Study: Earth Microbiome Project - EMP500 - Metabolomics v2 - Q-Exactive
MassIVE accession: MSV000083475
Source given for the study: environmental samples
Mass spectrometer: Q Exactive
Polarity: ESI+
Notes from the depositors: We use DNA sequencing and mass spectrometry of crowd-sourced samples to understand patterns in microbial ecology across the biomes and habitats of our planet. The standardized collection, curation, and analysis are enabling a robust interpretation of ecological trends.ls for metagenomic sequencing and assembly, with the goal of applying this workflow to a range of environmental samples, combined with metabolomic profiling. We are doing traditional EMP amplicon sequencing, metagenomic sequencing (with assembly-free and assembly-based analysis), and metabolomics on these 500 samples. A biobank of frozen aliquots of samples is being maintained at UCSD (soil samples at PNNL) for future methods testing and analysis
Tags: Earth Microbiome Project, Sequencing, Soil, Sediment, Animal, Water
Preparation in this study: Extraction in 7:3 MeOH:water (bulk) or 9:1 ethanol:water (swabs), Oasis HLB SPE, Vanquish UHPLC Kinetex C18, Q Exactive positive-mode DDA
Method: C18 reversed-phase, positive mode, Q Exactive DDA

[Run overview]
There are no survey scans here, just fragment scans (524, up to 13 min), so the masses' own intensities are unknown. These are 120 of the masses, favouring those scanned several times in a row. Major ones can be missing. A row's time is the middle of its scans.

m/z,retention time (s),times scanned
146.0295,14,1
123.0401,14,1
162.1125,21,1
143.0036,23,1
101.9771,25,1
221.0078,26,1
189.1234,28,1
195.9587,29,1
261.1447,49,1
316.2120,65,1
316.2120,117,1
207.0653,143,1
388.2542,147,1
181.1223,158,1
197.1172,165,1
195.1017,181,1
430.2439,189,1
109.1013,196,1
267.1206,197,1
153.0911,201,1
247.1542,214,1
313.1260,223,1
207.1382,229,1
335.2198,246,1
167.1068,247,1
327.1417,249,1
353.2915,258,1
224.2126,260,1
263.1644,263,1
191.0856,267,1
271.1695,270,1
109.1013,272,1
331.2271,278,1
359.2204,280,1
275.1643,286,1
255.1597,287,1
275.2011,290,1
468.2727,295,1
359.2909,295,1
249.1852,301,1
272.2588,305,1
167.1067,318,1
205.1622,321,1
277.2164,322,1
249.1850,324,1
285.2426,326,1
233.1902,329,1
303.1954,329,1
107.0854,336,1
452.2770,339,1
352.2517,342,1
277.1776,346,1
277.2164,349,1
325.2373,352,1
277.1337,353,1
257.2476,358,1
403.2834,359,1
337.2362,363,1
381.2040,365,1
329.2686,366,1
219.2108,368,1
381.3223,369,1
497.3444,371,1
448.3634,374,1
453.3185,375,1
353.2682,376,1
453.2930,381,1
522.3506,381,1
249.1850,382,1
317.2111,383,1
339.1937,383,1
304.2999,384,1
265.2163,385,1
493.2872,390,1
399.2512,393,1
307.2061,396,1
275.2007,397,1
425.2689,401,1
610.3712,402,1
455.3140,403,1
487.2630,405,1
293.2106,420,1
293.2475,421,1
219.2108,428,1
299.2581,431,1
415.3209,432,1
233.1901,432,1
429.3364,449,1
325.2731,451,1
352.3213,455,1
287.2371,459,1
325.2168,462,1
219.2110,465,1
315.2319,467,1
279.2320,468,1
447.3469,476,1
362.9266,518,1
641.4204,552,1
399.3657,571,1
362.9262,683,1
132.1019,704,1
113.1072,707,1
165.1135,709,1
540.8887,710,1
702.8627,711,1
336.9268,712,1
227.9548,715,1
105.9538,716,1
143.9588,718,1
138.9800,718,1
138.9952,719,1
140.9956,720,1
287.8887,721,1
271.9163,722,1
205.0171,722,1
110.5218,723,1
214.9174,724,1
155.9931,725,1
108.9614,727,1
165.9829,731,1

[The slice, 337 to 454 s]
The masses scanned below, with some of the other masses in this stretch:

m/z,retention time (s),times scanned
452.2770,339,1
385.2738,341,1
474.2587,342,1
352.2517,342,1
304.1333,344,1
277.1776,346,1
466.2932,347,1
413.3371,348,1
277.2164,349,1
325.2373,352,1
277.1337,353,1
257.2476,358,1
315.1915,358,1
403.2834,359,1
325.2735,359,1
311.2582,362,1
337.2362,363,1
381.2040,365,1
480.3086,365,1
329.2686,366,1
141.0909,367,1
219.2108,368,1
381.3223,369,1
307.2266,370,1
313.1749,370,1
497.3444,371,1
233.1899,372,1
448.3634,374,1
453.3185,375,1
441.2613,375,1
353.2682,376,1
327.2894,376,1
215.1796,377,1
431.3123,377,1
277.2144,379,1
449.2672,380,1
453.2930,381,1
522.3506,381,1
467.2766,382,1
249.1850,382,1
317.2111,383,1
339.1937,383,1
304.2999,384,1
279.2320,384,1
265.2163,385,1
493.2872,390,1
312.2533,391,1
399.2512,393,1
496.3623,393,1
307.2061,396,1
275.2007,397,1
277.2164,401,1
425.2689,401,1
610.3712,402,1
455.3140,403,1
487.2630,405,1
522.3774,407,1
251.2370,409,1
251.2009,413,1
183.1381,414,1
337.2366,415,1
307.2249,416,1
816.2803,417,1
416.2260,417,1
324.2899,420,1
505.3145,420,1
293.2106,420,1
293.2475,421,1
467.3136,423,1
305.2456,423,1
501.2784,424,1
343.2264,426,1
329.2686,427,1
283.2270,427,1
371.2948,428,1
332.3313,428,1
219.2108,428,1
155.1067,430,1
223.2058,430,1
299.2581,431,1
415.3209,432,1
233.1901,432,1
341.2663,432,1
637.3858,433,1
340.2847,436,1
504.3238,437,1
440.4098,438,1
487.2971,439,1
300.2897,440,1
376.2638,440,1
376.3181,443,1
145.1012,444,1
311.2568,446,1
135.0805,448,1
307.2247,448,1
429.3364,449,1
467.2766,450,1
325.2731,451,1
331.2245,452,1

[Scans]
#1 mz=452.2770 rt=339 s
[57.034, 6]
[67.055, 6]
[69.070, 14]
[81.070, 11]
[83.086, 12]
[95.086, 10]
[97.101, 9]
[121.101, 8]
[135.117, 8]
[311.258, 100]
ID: Level 3: LPE 16:1 | C21H42NO7P | [M+H]+.
Peak formulas, by exact mass: 311.258 = C19H35O3+ loss of C2H8NO4P | 135.117 = C10H15+ | 121.101 = C9H13+ | 97.101 = C7H13+ | 95.086 = C7H11+ | 83.086 = C6H11+ | 81.070 = C6H9+ | 69.070 = C5H9+ | 67.055 = C5H7+ | 57.034 = C3H5O+

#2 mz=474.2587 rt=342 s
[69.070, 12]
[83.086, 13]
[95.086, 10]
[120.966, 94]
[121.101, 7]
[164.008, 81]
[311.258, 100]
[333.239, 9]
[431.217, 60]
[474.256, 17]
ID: Comes out with scan 1, and together they fit one molecule, C21H42NO7P, as [M+H]+ there and [M+Na]+ here. So this ion is probably C21H42NNaO7P+.
Peak formulas, by exact mass: 474.256 = C21H42NNaO7P+ precursor | 431.217 = C19H37NaO7P+ loss of C2H5N | 311.258 = C19H35O3+ loss of C2H7NNaO4P | 164.008 = C2H8NNaO4P+ | 121.101 = C9H13+ | 95.086 = C7H11+ | 83.086 = C6H11+ | 69.070 = C5H9+

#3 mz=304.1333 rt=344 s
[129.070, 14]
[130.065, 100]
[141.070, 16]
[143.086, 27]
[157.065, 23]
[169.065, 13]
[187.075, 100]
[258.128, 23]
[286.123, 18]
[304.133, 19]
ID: Ion formula C20H18NO2+; adduct and structure open. (p = 0.99). Likely class: Indoles and derivatives.
Peak formulas, by exact mass: 304.133 = C20H18NO2+ precursor | 286.123 = C20H16NO+ loss of H2O | 258.128 = C19H16N+ loss of CH2O2 | 187.075 = C12H11O2+ loss of C8H7N | 169.065 = C12H9O+ loss of C8H9NO | 157.065 = C11H9O+ loss of C9H9NO | 143.086 = C11H11+ loss of C9H7NO2 | 141.070 = C11H9+ loss of C9H9NO2 | 130.065 = C9H8N+ loss of C11H10O2 | 129.070 = C10H9+ loss of C10H9NO2

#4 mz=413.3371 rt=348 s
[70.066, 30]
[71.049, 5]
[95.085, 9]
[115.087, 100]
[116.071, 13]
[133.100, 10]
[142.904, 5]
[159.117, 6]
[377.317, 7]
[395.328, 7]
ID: Level 3: related to FA 16:1 amide of ornithine, with +C2H4O (+44.0262 Da). Likely C23H44N2O4, observed as [M+H]+. The scaffold is a hypothesis.
Peak formulas, by exact mass: 377.317 = C23H41N2O2+ loss of 2 H2O | 159.117 = C12H15+ | 116.071 = C5H10NO2+ | 115.087 = C5H11N2O+ | 95.085 = C7H11+ | 71.049 = C4H7O+ | 70.066 = C4H8N+

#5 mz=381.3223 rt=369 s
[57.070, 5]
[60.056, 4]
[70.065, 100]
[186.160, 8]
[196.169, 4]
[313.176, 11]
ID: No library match. Tentative formulas, best first: C21H41N4O2+, score 0.70. Top candidate: [M+H]+ of C21H40N4O2. Under C21H41N4O2+: assigned product ions: 196.169 C12H22NO+, 186.160 C9H20N3O+, 70.065 C4H8N+, 57.070 C4H9+.

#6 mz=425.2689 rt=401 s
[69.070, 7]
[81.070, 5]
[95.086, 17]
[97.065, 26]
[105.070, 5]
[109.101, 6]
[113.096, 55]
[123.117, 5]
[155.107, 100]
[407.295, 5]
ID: Best ion formula, uncertain: C27H37O4+. (p = 0.59).
Peak formulas, by exact mass: 155.107 = C9H15O2+ | 123.117 = C9H15+ | 113.096 = C7H13O+ | 109.101 = C8H13+ | 105.070 = C8H9+ | 97.065 = C6H9O+ | 95.086 = C7H11+ | 81.070 = C6H9+ | 69.070 = C5H9+

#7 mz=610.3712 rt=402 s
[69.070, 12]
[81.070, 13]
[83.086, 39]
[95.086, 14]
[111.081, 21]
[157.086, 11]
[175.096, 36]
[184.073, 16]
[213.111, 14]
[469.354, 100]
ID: Ion formula C29H57NO10P+; adduct and structure open. (p = 1.00). Likely class: Glycerophospholipids.
Peak formulas, by exact mass: 469.354 = C27H49O6+ loss of C2H8NO4P | 184.073 = C5H15NO4P+ | 175.096 = C8H15O4+ | 157.086 = C8H13O3+ | 111.081 = C7H11O+ | 95.086 = C7H11+ | 83.086 = C6H11+ | 81.070 = C6H9+ | 69.070 = C5H9+

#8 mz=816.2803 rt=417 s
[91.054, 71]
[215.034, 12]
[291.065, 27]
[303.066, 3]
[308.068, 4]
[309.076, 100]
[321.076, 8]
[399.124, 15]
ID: Best ion formula, uncertain: C50H42NO10+. (p = 0.67).
Peak formulas, by exact mass: 399.124 = C25H19O5+ | 321.076 = C19H13O5+ | 309.076 = C18H13O5+ | 291.065 = C18H11O4+ | 215.034 = C12H7O4+ | 91.054 = C7H7+
Candidates for C50H38O10 [M+NH4]+, with the chance of each: O=C(Cc1ccccc1)Oc1c(OC(=O)Cc2ccccc2)c(-c2ccc(O)cc2)c(OC(=O)Cc2ccccc2)c(OC(=O)Cc2ccccc2)c1-c1ccc(O)cc1, p=45% | other, p=55%

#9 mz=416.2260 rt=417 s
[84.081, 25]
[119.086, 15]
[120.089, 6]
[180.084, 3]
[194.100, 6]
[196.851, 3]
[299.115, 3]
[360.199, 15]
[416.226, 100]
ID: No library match. Tentative formulas, best first: C24H34NO3S+, score 0.17. Small ions: 119.086 C9H11+, 84.081 C5H10N+. Possible markers: 84.081 (lysine or pipecolate immonium).

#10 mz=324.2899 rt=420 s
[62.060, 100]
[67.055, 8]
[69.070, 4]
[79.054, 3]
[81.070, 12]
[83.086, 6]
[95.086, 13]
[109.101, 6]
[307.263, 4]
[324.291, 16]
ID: [M+H]+ of NAE 18:2, C20H37NO2. (p = 0.97).
Peak formulas, by exact mass: 324.291 = C20H38NO2+ precursor | 109.101 = C8H13+ | 95.086 = C7H11+ | 83.086 = C6H11+ | 81.070 = C6H9+ | 69.070 = C5H9+ | 67.055 = C5H7+ | 62.060 = C2H8NO+

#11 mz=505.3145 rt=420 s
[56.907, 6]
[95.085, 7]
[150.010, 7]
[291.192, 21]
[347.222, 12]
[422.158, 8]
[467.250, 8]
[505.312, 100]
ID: Likely formula C27H46O7 ([M+Na]+, ion C27H46NaO7+). A better scan would help confirm this. (p = 0.72).
Peak formulas, by exact mass: 505.312 = C27H46NaO7+ precursor | 347.222 = C21H31O4+ | 291.192 = C16H28NaO3+ | 95.085 = C7H11+

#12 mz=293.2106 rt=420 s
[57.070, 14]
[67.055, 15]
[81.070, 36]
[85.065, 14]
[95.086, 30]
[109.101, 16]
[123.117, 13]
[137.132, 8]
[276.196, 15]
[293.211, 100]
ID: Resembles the [M+H-H2O]+ spectrum of FA 18:2;O (m/z 279.2319); the precursor differs by +O -H2. Ion formula C18H29O3+. Reads as CH2 oxidized to a carbonyl. The formula is firmer than the structure.
Peak formulas, by exact mass: 293.211 = C18H29O3+ precursor | 137.132 = C10H17+ loss of C8H12O3 | 123.117 = C9H15+ loss of C9H14O3 | 109.101 = C8H13+ loss of C10H16O3 | 95.086 = C7H11+ loss of C11H18O3 | 85.065 = C5H9O+ | 81.070 = C6H9+ | 67.055 = C5H7+ | 57.070 = C4H9+

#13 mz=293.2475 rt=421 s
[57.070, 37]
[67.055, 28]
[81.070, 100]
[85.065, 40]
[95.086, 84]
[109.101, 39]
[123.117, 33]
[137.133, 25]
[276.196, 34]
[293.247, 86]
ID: A weak lead: FA 18:3 methyl ester, C19H32O2, [M+H]+. (p = 0.57).
Peak formulas, by exact mass: 293.247 = C19H33O2+ precursor | 137.133 = C10H17+ loss of C9H16O2 | 123.117 = C9H15+ loss of C10H18O2 | 109.101 = C8H13+ loss of C11H20O2 | 95.086 = C7H11+ loss of C12H22O2 | 85.065 = C5H9O+ | 81.070 = C6H9+ | 67.055 = C5H7+ | 57.070 = C4H9+

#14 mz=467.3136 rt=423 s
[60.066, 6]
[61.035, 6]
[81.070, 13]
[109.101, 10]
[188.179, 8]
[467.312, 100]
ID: Best ion formula, uncertain: C28H44NaO4+. (p = 0.55).
Peak formulas, by exact mass: 467.312 = C28H44NaO4+ precursor | 109.101 = C8H13+ | 81.070 = C6H9+

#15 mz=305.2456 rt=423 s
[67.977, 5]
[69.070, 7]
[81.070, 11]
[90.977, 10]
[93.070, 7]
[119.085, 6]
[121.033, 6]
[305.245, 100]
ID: Ion formula C18H34NaO2+; adduct and structure open. This ion alone may not settle the call. (p = 0.94).
Peak formulas, by exact mass: 305.245 = C18H34NaO2+ precursor | 119.085 = C9H11+ | 93.070 = C7H9+ | 81.070 = C6H9+ | 69.070 = C5H9+

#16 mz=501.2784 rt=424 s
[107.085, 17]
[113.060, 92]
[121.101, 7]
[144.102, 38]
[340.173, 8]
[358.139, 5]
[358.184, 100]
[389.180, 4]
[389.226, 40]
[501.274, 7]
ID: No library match. Tentative formulas, best first: C28H41N2O4S+, score 0.67. Top candidate: [M+H]+ of C28H40N2O4S. Under C28H41N2O4S+: fragment formulas: 389.226 C22H33N2O2S+, 358.184 C21H28NO2S+, 340.173 C21H26NOS+, 144.102 C7H14NO2+, 121.101 C9H13+, 113.060 C6H9O2+, 107.085 C8H11+.

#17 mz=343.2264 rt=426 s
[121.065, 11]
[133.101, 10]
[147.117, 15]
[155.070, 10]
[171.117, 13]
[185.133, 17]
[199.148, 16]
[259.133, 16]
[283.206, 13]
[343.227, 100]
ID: Ion formula C22H31O3+; adduct and structure open. (p = 1.00).
Peak formulas, by exact mass: 343.227 = C22H31O3+ precursor | 283.206 = C20H27O+ loss of C2H4O2 | 259.133 = C16H19O3+ loss of C6H12 | 199.148 = C15H19+ loss of C7H12O3 | 185.133 = C14H17+ loss of C8H14O3 | 171.117 = C13H15+ loss of C9H16O3 | 155.070 = C8H11O3+ loss of C14H20 | 147.117 = C11H15+ loss of C11H16O3 | 133.101 = C10H13+ | 121.065 = C8H9O+
Candidates for C22H30O3 [M+H]+, with the chance of each: 9,10-Deoxytridachione, CCC=C(C)C1C(C)=CC(C)=CC1(C)c1oc(OC)c(C)c(=O)c1C, p=24% | CCC1C2(C)C=C(C)C=C(C)C2C1(C)c1oc(OC)c(C)c(=O)c1C, p=5% | CCC=C(C)C=C(C)C=C(C)C=C(C)c1oc(OC)c(C)c(=O)c1C, p=4% | other, p=67%

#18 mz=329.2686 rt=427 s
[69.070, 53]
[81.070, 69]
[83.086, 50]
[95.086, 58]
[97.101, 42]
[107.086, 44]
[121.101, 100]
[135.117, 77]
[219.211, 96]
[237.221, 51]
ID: Likely formula C19H36O4 ([M+H]+, ion C19H37O4+). (p = 0.97).
Peak formulas, by exact mass: 237.221 = C16H29O+ loss of C3H8O3 | 219.211 = C16H27+ | 135.117 = C10H15+ | 121.101 = C9H13+ | 107.086 = C8H11+ | 97.101 = C7H13+ | 95.086 = C7H11+ | 83.086 = C6H11+ | 81.070 = C6H9+ | 69.070 = C5H9+

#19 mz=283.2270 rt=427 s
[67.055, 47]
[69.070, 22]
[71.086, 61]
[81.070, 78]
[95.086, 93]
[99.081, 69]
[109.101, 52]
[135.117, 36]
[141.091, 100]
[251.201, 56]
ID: A weak lead: FA 16:2;O methyl ester, C17H30O3, [M+H]+. (p = 0.52).
Peak formulas, by exact mass: 251.201 = C16H27O2+ loss of CH4O | 141.091 = C8H13O2+ loss of C9H18O | 135.117 = C10H15+ loss of C7H16O3 | 109.101 = C8H13+ loss of C9H18O3 | 99.081 = C6H11O+ loss of C11H20O2 | 95.086 = C7H11+ loss of C10H20O3 | 81.070 = C6H9+ | 71.086 = C5H11+ | 69.070 = C5H9+ | 67.055 = C5H7+

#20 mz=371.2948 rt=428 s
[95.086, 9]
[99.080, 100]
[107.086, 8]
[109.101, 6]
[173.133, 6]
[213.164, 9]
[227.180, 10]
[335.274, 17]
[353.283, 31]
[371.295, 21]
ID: Ion formula C25H39O2+; adduct and structure open. (p = 1.00). Likely class: Steroids and steroid derivatives.
Peak formulas, by exact mass: 371.295 = C25H39O2+ precursor | 353.283 = C25H37O+ loss of H2O | 335.274 = C25H35+ loss of 2 H2O | 227.180 = C17H23+ loss of C8H16O2 | 213.164 = C16H21+ loss of C9H18O2 | 173.133 = C13H17+ loss of C12H22O2 | 109.101 = C8H13+ | 107.086 = C8H11+ | 99.080 = C6H11O+ | 95.086 = C7H11+

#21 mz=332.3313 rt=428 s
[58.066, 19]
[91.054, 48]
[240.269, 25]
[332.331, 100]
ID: [M]+ of C23H42N: Benzyl-dimethyl-tetradecylammonium, CCCCCCCCCCCCCC[N+](C)(C)Cc1ccccc1, or an isomer much like it. (p = 0.97).
Peak formulas, by exact mass: 332.331 = C23H42N+ precursor | 240.269 = C16H34N+ loss of C7H8 | 91.054 = C7H7+ | 58.066 = C3H8N+

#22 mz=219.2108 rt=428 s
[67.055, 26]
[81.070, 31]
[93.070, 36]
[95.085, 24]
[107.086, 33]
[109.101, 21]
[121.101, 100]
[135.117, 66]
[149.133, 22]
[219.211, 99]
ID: Ion formula C16H27+; adduct and structure open. Possibly formed in the source. (p = 1.00).
Peak formulas, by exact mass: 219.211 = C16H27+ precursor | 149.133 = C11H17+ loss of C5H10 | 135.117 = C10H15+ loss of C6H12 | 121.101 = C9H13+ loss of C7H14 | 109.101 = C8H13+ loss of C8H14 | 107.086 = C8H11+ loss of C8H16 | 95.085 = C7H11+ loss of C9H16 | 93.070 = C7H9+ loss of C9H18 | 81.070 = C6H9+ loss of C10H18 | 67.055 = C5H7+ loss of C11H20

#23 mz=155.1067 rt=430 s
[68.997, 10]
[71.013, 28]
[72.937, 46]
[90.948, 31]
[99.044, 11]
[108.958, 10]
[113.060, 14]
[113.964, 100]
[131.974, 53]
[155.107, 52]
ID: Likely formula C9H14O2 ([M+H]+, ion C9H15O2+). Much of the strong signal is not assigned to this ion.

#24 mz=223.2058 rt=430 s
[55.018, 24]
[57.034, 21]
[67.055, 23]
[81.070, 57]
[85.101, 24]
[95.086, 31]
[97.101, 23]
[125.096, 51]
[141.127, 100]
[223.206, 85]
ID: Ion formula C15H27O+; adduct and structure open. (p = 1.00).
Peak formulas, by exact mass: 223.206 = C15H27O+ precursor | 141.127 = C9H17O+ loss of C6H10 | 125.096 = C8H13O+ loss of C7H14 | 97.101 = C7H13+ loss of C8H14O | 95.086 = C7H11+ loss of C8H16O | 85.101 = C6H13+ loss of C9H14O | 81.070 = C6H9+ loss of C9H18O | 67.055 = C5H7+ loss of C10H20O | 57.034 = C3H5O+ loss of C12H22 | 55.018 = C3H3O+ loss of C12H24

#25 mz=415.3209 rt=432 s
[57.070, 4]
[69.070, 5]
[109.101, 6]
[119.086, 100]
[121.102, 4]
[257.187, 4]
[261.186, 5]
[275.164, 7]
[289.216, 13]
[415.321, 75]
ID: Ion formula C27H43O3+; adduct and structure open. (p = 1.00).
Peak formulas, by exact mass: 415.321 = C27H43O3+ precursor | 289.216 = C19H29O2+ loss of C8H14O | 275.164 = C17H23O3+ loss of C10H20 | 121.102 = C9H13+ | 119.086 = C9H11+ | 109.101 = C8H13+ | 69.070 = C5H9+ | 57.070 = C4H9+

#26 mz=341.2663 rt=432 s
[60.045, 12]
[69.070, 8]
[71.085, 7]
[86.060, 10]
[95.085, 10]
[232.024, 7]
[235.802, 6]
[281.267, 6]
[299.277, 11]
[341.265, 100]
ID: Ion formula C18H38NaO4+; adduct and structure open. This ion alone may not settle the call.

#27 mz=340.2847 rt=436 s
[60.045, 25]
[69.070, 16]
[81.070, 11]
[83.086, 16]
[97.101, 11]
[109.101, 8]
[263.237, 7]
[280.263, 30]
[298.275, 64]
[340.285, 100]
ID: Likely formula C20H37NO3 ([M+H]+, ion C20H38NO3+). (p = 0.77).
Peak formulas, by exact mass: 340.285 = C20H38NO3+ precursor | 298.275 = C18H36NO2+ loss of C2H2O | 280.263 = C18H34NO+ loss of C2H4O2 | 263.237 = C18H31O+ loss of C2H7NO2 | 109.101 = C8H13+ | 97.101 = C7H13+ | 83.086 = C6H11+ | 81.070 = C6H9+ | 69.070 = C5H9+ | 60.045 = C2H6NO+

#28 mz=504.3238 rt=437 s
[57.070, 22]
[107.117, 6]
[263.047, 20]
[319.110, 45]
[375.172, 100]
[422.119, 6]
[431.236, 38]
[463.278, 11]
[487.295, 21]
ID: Tentatively CC(C)(C)c1cc2c(c(C(C)(C)C)c1)OP(=O)(O)Oc1c(cc(C(C)(C)C)cc1C(C)(C)C)C2 (C29H43O4P, [M+NH4]+). (p = 0.62).
Peak formulas, by exact mass: 431.236 = C25H36O4P+ loss of C4H11N | 375.172 = C21H28O4P+ loss of C8H19N | 319.110 = C17H20O4P+ loss of C12H27N | 263.047 = C13H12O4P+ | 57.070 = C4H9+
Candidates for C29H43O4P [M+NH4]+, with the chance of each: CC(C)(C)c1cc2c(c(C(C)(C)C)c1)OP(=O)(O)Oc1c(cc(C(C)(C)C)cc1C(C)(C)C)C2, p=62% | other, p=38%

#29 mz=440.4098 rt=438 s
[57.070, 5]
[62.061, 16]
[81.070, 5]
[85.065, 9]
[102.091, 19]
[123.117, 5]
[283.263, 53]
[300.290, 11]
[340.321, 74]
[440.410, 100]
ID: Likely formula C27H53NO3 ([M+H]+, ion C27H54NO3+). (p = 0.98).
Peak formulas, by exact mass: 440.410 = C27H54NO3+ precursor | 340.321 = C21H42NO2+ loss of C6H12O | 300.290 = C18H38NO2+ loss of C9H16O | 283.263 = C18H35O2+ loss of C9H19NO | 123.117 = C9H15+ | 102.091 = C5H12NO+ | 85.065 = C5H9O+ | 81.070 = C6H9+ | 62.061 = C2H8NO+ | 57.070 = C4H9+
Candidates for C27H53NO3 [M+H]+, with the chance of each: CCCCCCCCCCCCCCCC(=O)OCCN1C(C)(C)CC(O)CC1(C)C (in silico), p=20% | other, p=80%

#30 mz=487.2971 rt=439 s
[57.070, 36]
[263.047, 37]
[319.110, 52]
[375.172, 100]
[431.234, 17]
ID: Appears at about the same time as scan 28, and the two masses fit one molecule, C29H43O4P, as [M+NH4]+ there and [M+H]+ here. Tentatively CC(C)(C)c1cc2c(c(C(C)(C)C)c1)OP(=O)(O)Oc1c(cc(C(C)(C)C)cc1C(C)(C)C)C2 (C29H43O4P, [M+H]+). (p = 0.54). Likely class: Organic phosphoric acids and derivatives.
Peak formulas, by exact mass: 431.234 = C25H36O4P+ loss of C4H8 | 375.172 = C21H28O4P+ loss of C8H16 | 319.110 = C17H20O4P+ loss of C12H24 | 263.047 = C13H12O4P+ | 57.070 = C4H9+
Candidates for C29H43O4P [M+H]+, with the chance of each: CC(C)(C)c1cc2c(c(C(C)(C)C)c1)OP(=O)(O)Oc1c(cc(C(C)(C)C)cc1C(C)(C)C)C2, p=54% | CC(C)(C)c1ccc2c(C(C)(C)C)c1Cc1c(C(C)(C)C)ccc(c1C(C)(C)C)OP(=O)(O)O2, p=4% | COP1(=O)Oc2c(cc(C(C)(C)C)cc2C(C)(C)C)-c2cc(C(C)(C)C)cc(C(C)(C)C)c2O1, p=4% | CC(C)(C)c1cc2c(c(C(C)(C)C)c1)Cc1c(cc(C(C)(C)C)cc1C(C)(C)C)OP(=O)(O)O2, p=4% | other, p=34%

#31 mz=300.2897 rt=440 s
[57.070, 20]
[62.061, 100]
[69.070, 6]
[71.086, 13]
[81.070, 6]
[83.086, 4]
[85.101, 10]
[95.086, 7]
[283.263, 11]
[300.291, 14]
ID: Neutral formula C18H37NO2 ([M+H]+); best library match Palmitoylethanolamide, SMILES CCCCCCCCCCCCCCCC(=O)NCCO. Shorthand NAE 16:0. Chain isomers are possible.
Peak formulas, by exact mass: 300.291 = C18H38NO2+ precursor | 283.263 = C18H35O2+ loss of NH3 | 95.086 = C7H11+ | 85.101 = C6H13+ | 83.086 = C6H11+ | 81.070 = C6H9+ | 71.086 = C5H11+ | 69.070 = C5H9+ | 62.061 = C2H8NO+ | 57.070 = C4H9+

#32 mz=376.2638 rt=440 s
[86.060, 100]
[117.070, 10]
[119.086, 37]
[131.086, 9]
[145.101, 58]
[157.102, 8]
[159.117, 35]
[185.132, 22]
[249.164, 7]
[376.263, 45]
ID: Best ion formula, uncertain: C26H34NO+. (p = 0.58).
Peak formulas, by exact mass: 376.263 = C26H34NO+ precursor | 249.164 = C19H21+ loss of C7H13NO | 185.132 = C14H17+ loss of C12H17NO | 159.117 = C12H15+ | 157.102 = C12H13+ | 145.101 = C11H13+ | 131.086 = C10H11+ | 119.086 = C9H11+ | 117.070 = C9H9+ | 86.060 = C4H8NO+

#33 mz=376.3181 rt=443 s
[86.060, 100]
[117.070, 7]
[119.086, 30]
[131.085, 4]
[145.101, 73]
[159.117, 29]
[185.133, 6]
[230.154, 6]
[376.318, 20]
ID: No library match. Formula: undetermined. Small ions: 159.117 C12H15+, 145.101 C11H13+, 119.086 C9H11+, 117.070 C9H9+, 86.060 C4H8NO+.

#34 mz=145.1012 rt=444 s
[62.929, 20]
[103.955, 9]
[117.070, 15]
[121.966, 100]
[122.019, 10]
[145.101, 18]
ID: Ion formula C11H13+; adduct and structure open. A better scan would help confirm this. Much of the strong signal is not assigned to this ion.

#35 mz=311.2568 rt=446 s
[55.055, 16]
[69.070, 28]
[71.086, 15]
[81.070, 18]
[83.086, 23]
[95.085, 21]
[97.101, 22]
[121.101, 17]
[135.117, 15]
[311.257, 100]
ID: A weak lead: MG 16:1, C19H36O4, [M+H-H2O]+. (p = 0.51).
Peak formulas, by exact mass: 311.257 = C19H35O3+ precursor | 135.117 = C10H15+ loss of C9H20O3 | 121.101 = C9H13+ loss of C10H22O3 | 97.101 = C7H13+ | 95.085 = C7H11+ | 83.086 = C6H11+ | 81.070 = C6H9+ | 71.086 = C5H11+ | 69.070 = C5H9+ | 55.055 = C4H7+

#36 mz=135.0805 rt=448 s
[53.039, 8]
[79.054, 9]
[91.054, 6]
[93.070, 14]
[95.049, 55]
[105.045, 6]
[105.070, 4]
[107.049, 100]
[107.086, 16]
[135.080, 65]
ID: Ion formula C9H11O+; adduct and structure open. (p = 1.00).
Peak formulas, by exact mass: 135.080 = C9H11O+ precursor | 107.086 = C8H11+ loss of CO | 107.049 = C7H7O+ loss of C2H4 | 95.049 = C6H7O+ loss of C3H4 | 93.070 = C7H9+ loss of C2H2O | 91.054 = C7H7+ loss of C2H4O | 79.054 = C6H7+ loss of C3H4O | 53.039 = C4H5+ loss of C5H6O

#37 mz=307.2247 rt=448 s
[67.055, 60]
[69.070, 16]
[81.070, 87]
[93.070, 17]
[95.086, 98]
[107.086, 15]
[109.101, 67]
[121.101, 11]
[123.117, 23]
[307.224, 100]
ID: Ion formula C17H32NaO3+; adduct and structure open. This ion alone may not settle the call. (p = 0.98).
Peak formulas, by exact mass: 307.224 = C17H32NaO3+ precursor | 123.117 = C9H15+ loss of C8H17NaO3 | 121.101 = C9H13+ | 109.101 = C8H13+ loss of C9H19NaO3 | 107.086 = C8H11+ | 95.086 = C7H11+ | 93.070 = C7H9+ | 81.070 = C6H9+ | 69.070 = C5H9+ | 67.055 = C5H7+

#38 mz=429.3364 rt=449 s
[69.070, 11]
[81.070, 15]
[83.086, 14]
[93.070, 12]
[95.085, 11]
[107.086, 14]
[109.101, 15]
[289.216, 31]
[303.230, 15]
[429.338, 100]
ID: Tentatively 1alpha,25-dihydroxyvitamin D2, C=C1C(=CC=C2CCCC3(C)C2CCC3C(C)C=CC(C)C(C)(C)O)CC(O)CC1O (C28H44O3, [M+H]+). (p = 0.67). Likely class: Steroids and steroid derivatives.
Peak formulas, by exact mass: 429.338 = C28H45O3+ precursor | 289.216 = C19H29O2+ loss of C9H16O | 109.101 = C8H13+ | 107.086 = C8H11+ | 95.085 = C7H11+ | 93.070 = C7H9+ | 83.086 = C6H11+ | 81.070 = C6H9+ | 69.070 = C5H9+
Candidates for C28H44O3 [M+H]+, with the chance of each: 1alpha,25-dihydroxyvitamin D2, C=C1C(=CC=C2CCCC3(C)C2CCC3C(C)C=CC(C)C(C)(C)O)CC(O)CC1O, p=67% | 1alpha,24S-Dihydroxyvitamin D2, C=C1C(=CC=C2CCCC3(C)C2CCC3C(C)C=CC(C)(O)C(C)C)CC(O)CC1O, p=11% | Ergosterol peroxide, CC(C)C(C)C=CC(C)C1CCC2C1(C)CCC1C23C=CC2(CC(O)CCC12C)OO3, p=3% | other, p=19%

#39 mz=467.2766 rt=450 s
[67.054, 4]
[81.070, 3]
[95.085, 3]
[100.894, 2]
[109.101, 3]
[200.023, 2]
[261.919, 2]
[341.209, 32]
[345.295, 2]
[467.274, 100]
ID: Best ion formula, uncertain: C27H40NaO5+. This ion alone may not settle the call. (p = 0.66).
Peak formulas, by exact mass: 467.274 = C27H40NaO5+ precursor | 341.209 = C20H30NaO3+ loss of C7H10O2 | 109.101 = C8H13+ | 95.085 = C7H11+ | 81.070 = C6H9+ | 67.054 = C5H7+

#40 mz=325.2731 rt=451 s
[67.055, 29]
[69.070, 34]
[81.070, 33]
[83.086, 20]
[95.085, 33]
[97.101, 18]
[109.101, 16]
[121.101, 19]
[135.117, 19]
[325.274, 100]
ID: Ion formula C20H37O3+; adduct and structure open. (p = 1.00).
Peak formulas, by exact mass: 325.274 = C20H37O3+ precursor | 135.117 = C10H15+ loss of C10H22O3 | 121.101 = C9H13+ | 109.101 = C8H13+ | 97.101 = C7H13+ | 95.085 = C7H11+ | 83.086 = C6H11+ | 81.070 = C6H9+ | 69.070 = C5H9+ | 67.055 = C5H7+

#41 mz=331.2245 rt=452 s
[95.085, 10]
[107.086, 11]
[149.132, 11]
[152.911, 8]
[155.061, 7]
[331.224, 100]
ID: Ion formula C19H32NaO3+; adduct and structure open. This ion alone may not settle the call. (p = 0.97).
Peak formulas, by exact mass: 331.224 = C19H32NaO3+ precursor | 149.132 = C11H17+ loss of C8H15NaO3 | 107.086 = C8H11+ | 95.085 = C7H11+

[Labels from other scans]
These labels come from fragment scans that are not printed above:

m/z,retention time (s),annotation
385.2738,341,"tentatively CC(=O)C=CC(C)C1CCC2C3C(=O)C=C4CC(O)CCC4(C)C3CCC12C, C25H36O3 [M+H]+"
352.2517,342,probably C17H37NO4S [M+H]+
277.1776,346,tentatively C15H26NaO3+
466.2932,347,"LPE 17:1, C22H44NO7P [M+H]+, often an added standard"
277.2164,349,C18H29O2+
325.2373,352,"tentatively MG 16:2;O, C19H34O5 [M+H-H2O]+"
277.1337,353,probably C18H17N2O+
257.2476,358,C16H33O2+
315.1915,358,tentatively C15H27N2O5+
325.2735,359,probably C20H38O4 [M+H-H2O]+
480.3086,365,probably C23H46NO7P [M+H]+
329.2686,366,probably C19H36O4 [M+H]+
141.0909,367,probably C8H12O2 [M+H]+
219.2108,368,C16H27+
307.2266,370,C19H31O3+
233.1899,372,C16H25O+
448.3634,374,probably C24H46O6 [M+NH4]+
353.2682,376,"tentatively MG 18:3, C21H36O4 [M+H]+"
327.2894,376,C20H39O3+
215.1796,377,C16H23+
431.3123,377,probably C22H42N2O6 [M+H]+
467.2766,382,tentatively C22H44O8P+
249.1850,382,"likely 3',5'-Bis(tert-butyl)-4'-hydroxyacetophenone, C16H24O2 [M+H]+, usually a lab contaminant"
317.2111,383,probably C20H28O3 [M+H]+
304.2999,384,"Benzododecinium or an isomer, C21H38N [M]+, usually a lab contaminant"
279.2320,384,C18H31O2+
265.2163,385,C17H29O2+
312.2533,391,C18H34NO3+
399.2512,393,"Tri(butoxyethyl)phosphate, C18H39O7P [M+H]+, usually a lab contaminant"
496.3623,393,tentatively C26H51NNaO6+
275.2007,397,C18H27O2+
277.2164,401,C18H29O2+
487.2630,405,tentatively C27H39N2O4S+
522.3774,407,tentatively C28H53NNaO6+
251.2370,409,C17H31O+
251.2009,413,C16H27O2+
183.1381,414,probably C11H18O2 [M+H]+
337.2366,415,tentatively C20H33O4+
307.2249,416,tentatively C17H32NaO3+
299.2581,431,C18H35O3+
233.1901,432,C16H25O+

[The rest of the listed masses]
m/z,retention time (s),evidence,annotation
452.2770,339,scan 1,"LPE 16:1, C21H42NO7P [M+H]+"
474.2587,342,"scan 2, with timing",probably [M+Na]+ of the molecule that gives 452.2770 (LPE 16:1)
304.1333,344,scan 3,C20H18NO2+
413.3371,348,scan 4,probably C23H44N2O4 [M+H]+
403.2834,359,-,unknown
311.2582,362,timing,probably [M+H-H2O]+ of the molecule that gives 329.2686 (C19H36O4)
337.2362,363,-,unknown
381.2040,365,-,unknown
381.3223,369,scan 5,unknown
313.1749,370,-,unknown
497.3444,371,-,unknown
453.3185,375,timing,probably [M+Na]+ of the molecule that gives 448.3634 (C24H46O6)
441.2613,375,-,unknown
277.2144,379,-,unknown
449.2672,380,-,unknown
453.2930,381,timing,probably [M+Na]+ of the molecule that gives 431.3123 (C22H42N2O6)
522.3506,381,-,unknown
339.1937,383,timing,probably [M+Na]+ of the molecule that gives 317.2111 (C20H28O3)
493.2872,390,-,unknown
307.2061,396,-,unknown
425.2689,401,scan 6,tentatively C27H37O4+
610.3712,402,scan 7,C29H57NO10P+
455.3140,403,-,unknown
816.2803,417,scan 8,tentatively C50H42NO10+
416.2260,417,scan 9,unknown
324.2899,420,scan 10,"NAE 18:2, C20H37NO2 [M+H]+"
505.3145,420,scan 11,probably C27H46O7 [M+Na]+
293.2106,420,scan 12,C18H29O3+
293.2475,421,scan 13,"tentatively FA 18:3 methyl ester, C19H32O2 [M+H]+"
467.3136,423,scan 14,tentatively C28H44NaO4+
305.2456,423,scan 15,probably C18H34NaO2+
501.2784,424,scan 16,unknown
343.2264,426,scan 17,C22H31O3+
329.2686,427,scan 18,probably C19H36O4 [M+H]+
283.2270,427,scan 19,"tentatively FA 16:2;O methyl ester, C17H30O3 [M+H]+"
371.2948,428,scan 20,C25H39O2+
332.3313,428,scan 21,"Benzyl-dimethyl-tetradecylammonium or an isomer, C23H42N [M]+, usually a lab contaminant"
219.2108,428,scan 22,C16H27+
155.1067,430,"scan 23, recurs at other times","probably C9H14O2 [M+H]+ (the spectrum may be mixed) (perhaps background, or a peak's tail)"
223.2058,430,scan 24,C15H27O+
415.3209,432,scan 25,C27H43O3+
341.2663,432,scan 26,probably C18H38NaO4+
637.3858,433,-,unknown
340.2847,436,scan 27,probably C20H37NO3 [M+H]+
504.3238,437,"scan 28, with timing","probably [M+NH4]+ of the molecule that gives 487.2971 (C29H43O4P), usually a lab contaminant"
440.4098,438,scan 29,probably C27H53NO3 [M+H]+
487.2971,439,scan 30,"tentatively CC(C)(C)c1cc2c(c(C(C)(C)C)c1)OP(=O)(O)Oc1c(cc(C(C)(C)C)cc1C(C)(C)C)C2, C29H43O4P [M+H]+, usually a lab contaminant"
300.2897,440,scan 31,"putatively Palmitoylethanolamide or an isomer, C18H37NO2 [M+H]+"
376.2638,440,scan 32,tentatively C26H34NO+
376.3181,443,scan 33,unknown
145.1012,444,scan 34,probably C11H13+ (the spectrum may be mixed)
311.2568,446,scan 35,"tentatively MG 16:1, C19H36O4 [M+H-H2O]+"
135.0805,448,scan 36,C9H11O+
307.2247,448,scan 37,probably C17H32NaO3+
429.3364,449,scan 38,"tentatively 1alpha,25-dihydroxyvitamin D2, C28H44O3 [M+H]+"
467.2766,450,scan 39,tentatively C27H40NaO5+
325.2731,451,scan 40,C20H37O3+
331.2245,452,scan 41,probably C19H32NaO3+

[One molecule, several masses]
- At 339 s, 2 masses probably come from one molecule, LPE 16:1 (C21H42NO7P): 452.2770 [M+H]+ and 474.2587 [M+Na]+.
- At 366 s, 2 masses probably come from one molecule, C19H36O4: 329.2686 [M+H]+ and 311.2582 [M+H-H2O]+.
- At 374 s, 2 masses probably come from one molecule, C24H46O6: 448.3634 [M+NH4]+ and 453.3185 [M+Na]+.
- At 377 s, 2 masses probably come from one molecule, C22H42N2O6: 431.3123 [M+H]+ and 453.2930 [M+Na]+.
- At 383 s, 2 masses probably come from one molecule, C20H28O3: 317.2111 [M+H]+ and 339.1937 [M+Na]+.
- At 439 s, 2 masses probably come from one molecule, tentatively CC(C)(C)c1cc2c(c(C(C)(C)C)c1)OP(=O)(O)Oc1c(cc(C(C)(C)C)cc1C(C)(C)C)C2 (C29H43O4P), usually a lab contaminant: 487.2971 [M+H]+ and 504.3238 [M+NH4]+.